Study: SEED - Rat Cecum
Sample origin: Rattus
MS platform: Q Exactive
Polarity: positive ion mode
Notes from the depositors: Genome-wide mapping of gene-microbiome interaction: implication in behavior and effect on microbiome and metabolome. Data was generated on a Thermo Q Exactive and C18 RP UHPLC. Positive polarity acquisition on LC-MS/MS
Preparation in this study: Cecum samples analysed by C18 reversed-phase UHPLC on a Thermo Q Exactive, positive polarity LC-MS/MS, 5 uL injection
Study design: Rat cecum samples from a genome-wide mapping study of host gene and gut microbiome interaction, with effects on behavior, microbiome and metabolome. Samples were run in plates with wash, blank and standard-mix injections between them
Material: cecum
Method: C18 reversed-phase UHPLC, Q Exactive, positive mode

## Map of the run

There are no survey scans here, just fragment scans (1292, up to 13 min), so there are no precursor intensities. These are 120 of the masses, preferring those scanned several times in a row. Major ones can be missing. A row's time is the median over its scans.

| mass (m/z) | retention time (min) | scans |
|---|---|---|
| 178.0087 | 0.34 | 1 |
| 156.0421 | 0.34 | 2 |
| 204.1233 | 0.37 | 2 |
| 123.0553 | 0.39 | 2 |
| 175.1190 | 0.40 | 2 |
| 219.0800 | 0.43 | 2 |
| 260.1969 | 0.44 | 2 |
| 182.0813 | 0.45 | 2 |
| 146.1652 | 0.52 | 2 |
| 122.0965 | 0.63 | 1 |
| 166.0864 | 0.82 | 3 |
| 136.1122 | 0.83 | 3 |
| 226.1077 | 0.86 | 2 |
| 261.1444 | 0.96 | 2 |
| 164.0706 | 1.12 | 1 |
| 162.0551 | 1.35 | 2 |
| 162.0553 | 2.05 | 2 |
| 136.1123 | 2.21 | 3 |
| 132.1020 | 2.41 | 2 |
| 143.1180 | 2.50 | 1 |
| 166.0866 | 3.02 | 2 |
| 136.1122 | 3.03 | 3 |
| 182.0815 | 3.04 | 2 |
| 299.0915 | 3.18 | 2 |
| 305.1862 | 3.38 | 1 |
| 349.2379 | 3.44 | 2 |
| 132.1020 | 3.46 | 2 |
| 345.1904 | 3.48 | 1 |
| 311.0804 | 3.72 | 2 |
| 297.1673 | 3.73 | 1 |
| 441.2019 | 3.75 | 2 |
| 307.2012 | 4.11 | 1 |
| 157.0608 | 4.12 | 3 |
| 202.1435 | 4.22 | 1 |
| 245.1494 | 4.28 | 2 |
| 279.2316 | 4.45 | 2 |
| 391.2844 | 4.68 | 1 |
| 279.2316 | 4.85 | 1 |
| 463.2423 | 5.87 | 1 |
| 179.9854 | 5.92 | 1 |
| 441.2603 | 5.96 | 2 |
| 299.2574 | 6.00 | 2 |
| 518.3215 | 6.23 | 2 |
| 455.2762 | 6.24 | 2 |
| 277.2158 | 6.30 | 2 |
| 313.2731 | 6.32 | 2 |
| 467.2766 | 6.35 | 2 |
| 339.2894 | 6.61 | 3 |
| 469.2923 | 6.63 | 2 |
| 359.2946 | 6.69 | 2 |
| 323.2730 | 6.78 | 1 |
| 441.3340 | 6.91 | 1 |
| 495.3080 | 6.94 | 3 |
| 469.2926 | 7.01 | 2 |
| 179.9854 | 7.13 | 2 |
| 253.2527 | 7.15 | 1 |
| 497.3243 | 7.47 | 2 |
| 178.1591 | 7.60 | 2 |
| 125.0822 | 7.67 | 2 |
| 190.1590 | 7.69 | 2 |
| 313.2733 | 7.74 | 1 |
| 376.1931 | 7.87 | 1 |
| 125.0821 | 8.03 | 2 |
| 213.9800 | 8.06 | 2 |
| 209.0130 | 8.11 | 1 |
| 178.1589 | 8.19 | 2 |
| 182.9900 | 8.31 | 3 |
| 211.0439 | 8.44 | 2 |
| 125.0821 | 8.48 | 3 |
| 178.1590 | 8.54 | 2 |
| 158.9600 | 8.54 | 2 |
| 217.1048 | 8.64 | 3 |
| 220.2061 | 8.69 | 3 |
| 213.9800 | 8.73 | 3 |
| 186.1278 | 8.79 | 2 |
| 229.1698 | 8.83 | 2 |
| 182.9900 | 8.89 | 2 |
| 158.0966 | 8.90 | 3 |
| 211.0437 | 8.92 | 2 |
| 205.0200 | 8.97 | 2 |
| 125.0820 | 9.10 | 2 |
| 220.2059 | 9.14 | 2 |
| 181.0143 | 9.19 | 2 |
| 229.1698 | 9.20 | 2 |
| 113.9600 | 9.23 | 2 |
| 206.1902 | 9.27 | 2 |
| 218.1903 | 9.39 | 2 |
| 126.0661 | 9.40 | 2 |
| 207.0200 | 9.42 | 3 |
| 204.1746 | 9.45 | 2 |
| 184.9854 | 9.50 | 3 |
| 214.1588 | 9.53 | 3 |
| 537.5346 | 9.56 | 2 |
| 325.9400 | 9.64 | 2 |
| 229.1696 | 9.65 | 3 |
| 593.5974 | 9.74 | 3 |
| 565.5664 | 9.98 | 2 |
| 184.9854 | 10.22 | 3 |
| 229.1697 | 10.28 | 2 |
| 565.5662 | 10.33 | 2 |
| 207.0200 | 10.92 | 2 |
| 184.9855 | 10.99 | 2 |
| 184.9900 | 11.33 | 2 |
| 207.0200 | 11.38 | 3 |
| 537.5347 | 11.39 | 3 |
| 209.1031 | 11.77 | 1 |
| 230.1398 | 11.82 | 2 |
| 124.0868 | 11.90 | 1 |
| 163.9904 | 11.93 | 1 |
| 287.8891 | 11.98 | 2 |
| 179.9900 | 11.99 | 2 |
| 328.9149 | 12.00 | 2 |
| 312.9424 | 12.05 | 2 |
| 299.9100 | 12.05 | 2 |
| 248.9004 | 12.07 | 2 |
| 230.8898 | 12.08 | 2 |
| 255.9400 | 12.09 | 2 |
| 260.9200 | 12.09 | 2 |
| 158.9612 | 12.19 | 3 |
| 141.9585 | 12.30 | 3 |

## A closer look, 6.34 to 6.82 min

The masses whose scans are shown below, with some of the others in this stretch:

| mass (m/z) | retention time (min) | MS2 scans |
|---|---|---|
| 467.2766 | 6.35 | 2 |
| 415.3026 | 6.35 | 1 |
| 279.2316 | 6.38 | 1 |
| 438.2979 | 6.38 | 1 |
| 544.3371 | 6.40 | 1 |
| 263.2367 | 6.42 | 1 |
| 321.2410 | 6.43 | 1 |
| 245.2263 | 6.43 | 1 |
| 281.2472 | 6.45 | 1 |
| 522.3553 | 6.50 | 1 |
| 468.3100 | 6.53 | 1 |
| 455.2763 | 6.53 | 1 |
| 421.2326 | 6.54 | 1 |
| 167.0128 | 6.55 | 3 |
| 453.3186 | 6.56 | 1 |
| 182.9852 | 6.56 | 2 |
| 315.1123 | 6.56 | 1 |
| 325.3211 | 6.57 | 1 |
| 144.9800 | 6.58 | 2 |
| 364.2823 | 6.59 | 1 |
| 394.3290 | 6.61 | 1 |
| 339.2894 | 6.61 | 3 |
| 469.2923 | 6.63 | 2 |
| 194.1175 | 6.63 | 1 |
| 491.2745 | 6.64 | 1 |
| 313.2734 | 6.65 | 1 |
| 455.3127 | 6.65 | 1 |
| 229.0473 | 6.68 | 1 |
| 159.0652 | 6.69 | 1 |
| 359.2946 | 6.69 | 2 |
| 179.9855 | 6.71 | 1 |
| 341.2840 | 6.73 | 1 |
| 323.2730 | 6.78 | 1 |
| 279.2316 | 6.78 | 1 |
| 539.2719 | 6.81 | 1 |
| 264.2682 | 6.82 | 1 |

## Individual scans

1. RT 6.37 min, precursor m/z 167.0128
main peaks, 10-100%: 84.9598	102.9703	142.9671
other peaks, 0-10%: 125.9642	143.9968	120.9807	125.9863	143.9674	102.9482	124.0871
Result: Reads as inorganic or metal-containing ion. Estimated probability 0.80.

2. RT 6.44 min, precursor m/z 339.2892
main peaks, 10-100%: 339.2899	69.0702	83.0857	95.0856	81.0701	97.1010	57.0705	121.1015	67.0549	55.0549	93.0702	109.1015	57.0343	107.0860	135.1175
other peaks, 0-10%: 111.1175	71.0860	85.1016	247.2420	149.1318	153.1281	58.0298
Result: Ion C21H39O3+, likely [M+H-H2O]+ of C21H40O4; structure open. Estimated probability 0.98. Class: Glycerolipids.
Peak assignments: 55.0549 = C4H7+ | 57.0343 = C3H5O+ | 57.0705 = C4H9+ | 67.0549 = C5H7+ | 69.0702 = C5H9+ | 71.0860 = C5H11+ | 81.0701 = C6H9+ | 83.0857 = C6H11+ | 85.1016 = C6H13+ | 93.0702 = C7H9+ | 95.0856 = C7H11+ | 97.1010 = C7H13+ | 107.0860 = C8H11+ | 109.1015 = C8H13+ | 111.1175 = C8H15+ | 121.1015 = C9H13+ | 135.1175 = C10H15+ | 149.1318 = C11H17+ | 153.1281 = C10H17O+ | 247.2420 = C18H31+ (loss of C3H8O3) | 339.2899 = precursor

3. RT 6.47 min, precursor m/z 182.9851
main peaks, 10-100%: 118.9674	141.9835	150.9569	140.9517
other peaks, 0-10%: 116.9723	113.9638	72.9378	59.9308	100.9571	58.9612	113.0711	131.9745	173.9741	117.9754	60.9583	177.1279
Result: Reads as inorganic or metal-containing ion. Estimated probability 0.80.

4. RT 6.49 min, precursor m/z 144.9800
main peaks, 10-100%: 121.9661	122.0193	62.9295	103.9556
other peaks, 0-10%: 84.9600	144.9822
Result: Reads as inorganic or metal-containing ion. Estimated probability 0.80.

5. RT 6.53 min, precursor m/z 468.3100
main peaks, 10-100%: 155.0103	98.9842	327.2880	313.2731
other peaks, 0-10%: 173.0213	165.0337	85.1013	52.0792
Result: Lipid: LPE 17:0 (C22H46NO7P, [M+H]+).
Peak assignments: 85.1013 = C6H13+ | 98.9842 = H4O4P+ | 155.0103 = C3H8O5P+ | 173.0213 = C3H10O6P+ | 313.2731 = C19H37O3+

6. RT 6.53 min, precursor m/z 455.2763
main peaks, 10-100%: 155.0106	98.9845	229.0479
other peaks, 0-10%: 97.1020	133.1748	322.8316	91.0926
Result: Ion C21H44O8P+, likely [M+H]+ of C21H43O8P; structure open. Estimated probability 0.94. Class: Glycerophospholipids.
Peak assignments: 97.1020 = C7H13+ | 98.9845 = H4O4P+ | 155.0106 = C3H8O5P+ | 229.0479 = C6H14O7P+

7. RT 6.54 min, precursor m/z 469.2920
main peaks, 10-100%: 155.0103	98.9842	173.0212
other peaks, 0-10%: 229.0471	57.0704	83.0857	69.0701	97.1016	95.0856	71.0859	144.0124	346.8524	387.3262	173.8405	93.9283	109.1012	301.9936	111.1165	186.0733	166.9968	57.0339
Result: Lipid LPG O-16:1 (C22H45O8P, [M+H]+); chains and positions are not fixed. Estimated probability 0.91.
Peak assignments: 57.0704 = C4H9+ | 69.0701 = C5H9+ | 83.0857 = C6H11+ | 98.9842 = H4O4P+ | 155.0103 = C3H8O5P+ | 173.0212 = C3H10O6P+ | 229.0471 = C6H14O7P+

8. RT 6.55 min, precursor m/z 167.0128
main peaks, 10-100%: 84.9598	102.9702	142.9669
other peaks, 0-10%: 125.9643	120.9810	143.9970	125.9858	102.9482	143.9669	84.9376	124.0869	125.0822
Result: Reads as inorganic or metal-containing ion. Estimated probability 0.80.

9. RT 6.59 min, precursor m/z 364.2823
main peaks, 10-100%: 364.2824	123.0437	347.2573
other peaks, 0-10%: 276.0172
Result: Tentative composition C20H39NNaO3+. Another ion of the same compound would help confirm this. Estimated probability 0.84.
Peak assignments: 123.0437 = C7H7O2+ | 364.2824 = precursor

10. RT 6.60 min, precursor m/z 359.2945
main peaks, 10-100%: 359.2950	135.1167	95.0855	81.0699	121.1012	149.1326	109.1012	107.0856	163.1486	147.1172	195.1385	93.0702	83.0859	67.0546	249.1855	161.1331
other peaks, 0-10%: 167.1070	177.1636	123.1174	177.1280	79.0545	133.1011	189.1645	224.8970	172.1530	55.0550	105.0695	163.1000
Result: [M+H-H2O]+, C24H40O3, C12CCC(C(C)CCC(=O)O)C1(C)CCC1C2CCC2CC(O)CCC21C, Lithocholic acid [level 2] Isomers are not excluded. Compound class: Lipids and lipid-like molecules > Steroids and steroid derivatives.
Peak assignments: 55.0550 = C4H7+ | 67.0546 = C5H7+ | 79.0545 = C6H7+ | 81.0699 = C6H9+ | 83.0859 = C6H11+ | 93.0702 = C7H9+ | 95.0855 = C7H11+ | 105.0695 = C8H9+ | 107.0856 = C8H11+ | 109.1012 = C8H13+ | 121.1012 = C9H13+ | 123.1174 = C9H15+ | 133.1011 = C10H13+ | 135.1167 = C10H15+ | 147.1172 = C11H15+ | 149.1326 = C11H17+ | 161.1331 = C12H17+ | 163.1486 = C12H19+ | 167.1070 = C10H15O2+ | 177.1280 = C12H17O+ | 177.1636 = C13H21+ | 189.1645 = C14H21+ | 195.1385 = C12H19O2+ | 249.1855 = C16H25O2+ | 359.2950 = precursor

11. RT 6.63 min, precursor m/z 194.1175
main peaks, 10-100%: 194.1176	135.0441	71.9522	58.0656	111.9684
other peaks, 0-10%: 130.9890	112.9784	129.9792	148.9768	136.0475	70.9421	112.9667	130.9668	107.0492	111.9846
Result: Ion C11H16NO2+, likely [M]+ of C11H16NO2; structure open. Estimated probability 0.81.
Candidates for C11H16NO2 [M]+, with the chance of each: (4-carboxyphenyl)methyl-trimethylazanium, C[N+](C)(C)Cc1ccc(C(=O)O)cc1: 0.48 | (3-carboxyphenyl)methyl-trimethylazanium, C[N+](C)(C)Cc1cccc(C(=O)O)c1: 0.03 | not listed: 0.49
Peak assignments: 58.0656 = C3H8N+ | 107.0492 = C7H7O+ (loss of C4H9NO) | 135.0441 = C8H7O2+ (loss of C3H9N) | 194.1176 = precursor

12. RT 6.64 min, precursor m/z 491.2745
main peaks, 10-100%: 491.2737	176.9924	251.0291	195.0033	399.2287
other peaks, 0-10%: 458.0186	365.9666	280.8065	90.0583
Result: Comes out with scan 7, and the two masses fit one molecule, C22H45O8P, as [M+H]+ there and [M+Na]+ here. Probably LPG O-16:1, C22H45O8P, as [M+Na]+. Estimated probability 0.70.
Peak assignments: 176.9924 = C3H7NaO5P+ | 195.0033 = C3H9NaO6P+ | 251.0291 = C6H13NaO7P+ | 399.2287 = C21H36O5P+ | 491.2737 = precursor

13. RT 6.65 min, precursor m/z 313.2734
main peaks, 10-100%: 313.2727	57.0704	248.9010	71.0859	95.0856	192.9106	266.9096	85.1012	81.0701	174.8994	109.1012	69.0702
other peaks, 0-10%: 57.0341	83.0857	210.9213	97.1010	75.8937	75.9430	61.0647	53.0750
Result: Probably MG 16:0, C19H38O4, as [M+H-H2O]+. Estimated probability 0.76.
Peak assignments: 57.0341 = C3H5O+ | 57.0704 = C4H9+ | 61.0647 = C3H9O+ | 69.0702 = C5H9+ | 71.0859 = C5H11+ | 81.0701 = C6H9+ | 83.0857 = C6H11+ | 85.1012 = C6H13+ | 95.0856 = C7H11+ | 97.1010 = C7H13+ | 109.1012 = C8H13+ | 313.2727 = precursor

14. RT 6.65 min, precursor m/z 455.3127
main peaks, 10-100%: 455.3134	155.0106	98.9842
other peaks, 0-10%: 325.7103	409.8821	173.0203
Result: Ion C27H44NaO4+, likely [M+Na]+ of C27H44O4; structure open. Another ion of the same compound would help confirm this. Estimated probability 0.90.
Peak assignments: 173.0203 = C8H6NaO3+ | 455.3134 = precursor

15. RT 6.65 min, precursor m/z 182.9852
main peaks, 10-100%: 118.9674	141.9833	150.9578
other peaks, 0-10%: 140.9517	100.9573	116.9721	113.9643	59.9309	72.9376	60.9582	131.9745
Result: Reads as inorganic or metal-containing ion. Estimated probability 0.80.

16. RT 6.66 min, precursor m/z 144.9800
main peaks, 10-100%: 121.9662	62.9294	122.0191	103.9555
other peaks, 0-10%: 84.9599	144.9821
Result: Reads as inorganic or metal-containing ion. Estimated probability 0.80.

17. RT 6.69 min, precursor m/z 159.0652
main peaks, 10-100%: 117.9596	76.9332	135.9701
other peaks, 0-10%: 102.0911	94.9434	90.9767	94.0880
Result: Reads as inorganic or metal-containing ion. Estimated probability 0.80.

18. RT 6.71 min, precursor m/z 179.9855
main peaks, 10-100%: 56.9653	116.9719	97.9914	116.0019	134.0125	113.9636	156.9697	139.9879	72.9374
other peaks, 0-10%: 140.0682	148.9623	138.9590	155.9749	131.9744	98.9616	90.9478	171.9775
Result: Reads as inorganic or metal-containing ion. Estimated probability 0.80.

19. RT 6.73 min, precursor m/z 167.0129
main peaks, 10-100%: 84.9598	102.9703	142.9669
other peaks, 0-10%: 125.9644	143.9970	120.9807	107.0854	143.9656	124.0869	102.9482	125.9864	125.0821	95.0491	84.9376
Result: Reads as inorganic or metal-containing ion. Estimated probability 0.80.

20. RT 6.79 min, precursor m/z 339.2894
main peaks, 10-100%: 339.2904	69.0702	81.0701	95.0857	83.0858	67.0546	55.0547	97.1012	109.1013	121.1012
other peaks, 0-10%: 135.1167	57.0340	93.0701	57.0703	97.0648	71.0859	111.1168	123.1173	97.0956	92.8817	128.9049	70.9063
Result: Ion C21H39O3+, likely [M+H-H2O]+ of C21H40O4; structure open. Estimated probability 0.97. Class: Glycerolipids.
Peak assignments: 55.0547 = C4H7+ | 57.0340 = C3H5O+ | 57.0703 = C4H9+ | 67.0546 = C5H7+ | 69.0702 = C5H9+ | 71.0859 = C5H11+ | 81.0701 = C6H9+ | 83.0858 = C6H11+ | 93.0701 = C7H9+ | 95.0857 = C7H11+ | 97.0648 = C6H9O+ | 97.1012 = C7H13+ | 109.1013 = C8H13+ | 111.1168 = C8H15+ | 121.1012 = C9H13+ | 123.1173 = C9H15+ | 135.1167 = C10H15+ | 339.2904 = precursor

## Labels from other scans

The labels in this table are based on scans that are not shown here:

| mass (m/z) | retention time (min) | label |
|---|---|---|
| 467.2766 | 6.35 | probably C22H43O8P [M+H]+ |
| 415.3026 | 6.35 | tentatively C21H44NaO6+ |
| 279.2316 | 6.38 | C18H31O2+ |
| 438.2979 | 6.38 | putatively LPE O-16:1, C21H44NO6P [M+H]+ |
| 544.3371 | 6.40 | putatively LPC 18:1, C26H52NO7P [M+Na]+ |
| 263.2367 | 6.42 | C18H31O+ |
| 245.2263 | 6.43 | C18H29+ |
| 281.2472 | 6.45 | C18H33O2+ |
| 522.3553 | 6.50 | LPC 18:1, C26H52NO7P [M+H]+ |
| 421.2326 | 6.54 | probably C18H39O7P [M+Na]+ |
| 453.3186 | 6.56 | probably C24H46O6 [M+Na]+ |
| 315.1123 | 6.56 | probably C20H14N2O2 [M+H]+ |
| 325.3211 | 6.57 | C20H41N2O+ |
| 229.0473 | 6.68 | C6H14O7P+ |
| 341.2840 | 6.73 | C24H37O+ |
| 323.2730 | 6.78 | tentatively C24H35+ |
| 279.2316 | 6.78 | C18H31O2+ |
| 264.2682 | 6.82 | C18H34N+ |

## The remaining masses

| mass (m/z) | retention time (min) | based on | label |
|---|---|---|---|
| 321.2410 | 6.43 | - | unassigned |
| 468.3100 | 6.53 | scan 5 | LPE 17:0, C22H46NO7P [M+H]+ |
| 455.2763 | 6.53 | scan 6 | probably C21H43O8P [M+H]+ |
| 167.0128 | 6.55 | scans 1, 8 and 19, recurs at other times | probably an inorganic or metal-containing ion (perhaps background, or a peak's tail) |
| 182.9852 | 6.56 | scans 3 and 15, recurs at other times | probably an inorganic or metal-containing ion (perhaps background, or a peak's tail) |
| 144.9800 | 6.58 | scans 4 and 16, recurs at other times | probably an inorganic or metal-containing ion (perhaps background, or a peak's tail) |
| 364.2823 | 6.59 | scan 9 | tentatively C20H39NNaO3+ |
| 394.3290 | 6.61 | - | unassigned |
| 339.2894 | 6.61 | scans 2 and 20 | probably C21H40O4 [M+H-H2O]+ |
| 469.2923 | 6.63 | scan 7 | LPG O-16:1, C22H45O8P [M+H]+ |
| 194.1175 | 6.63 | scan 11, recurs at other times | probably C11H16NO2 [M]+ (perhaps background, or a peak's tail) |
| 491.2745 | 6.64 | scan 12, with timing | probably [M+Na]+ of the molecule that gives 469.2923 (LPG O-16:1) |
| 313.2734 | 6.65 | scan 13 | likely MG 16:0, C19H38O4 [M+H-H2O]+ |
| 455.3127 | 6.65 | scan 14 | probably C27H44O4 [M+Na]+ |
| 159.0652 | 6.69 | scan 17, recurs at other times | probably an inorganic or metal-containing ion (perhaps background, or a peak's tail) |
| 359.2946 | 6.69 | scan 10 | putatively Lithocholic acid, C24H40O3 [M+H-H2O]+ |
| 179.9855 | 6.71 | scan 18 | probably an inorganic or metal-containing ion |
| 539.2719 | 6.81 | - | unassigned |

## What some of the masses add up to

- At 6.63 min, 2 masses probably come from one molecule, LPG O-16:1 (C22H45O8P): 469.2923 [M+H]+ and 491.2745 [M+Na]+.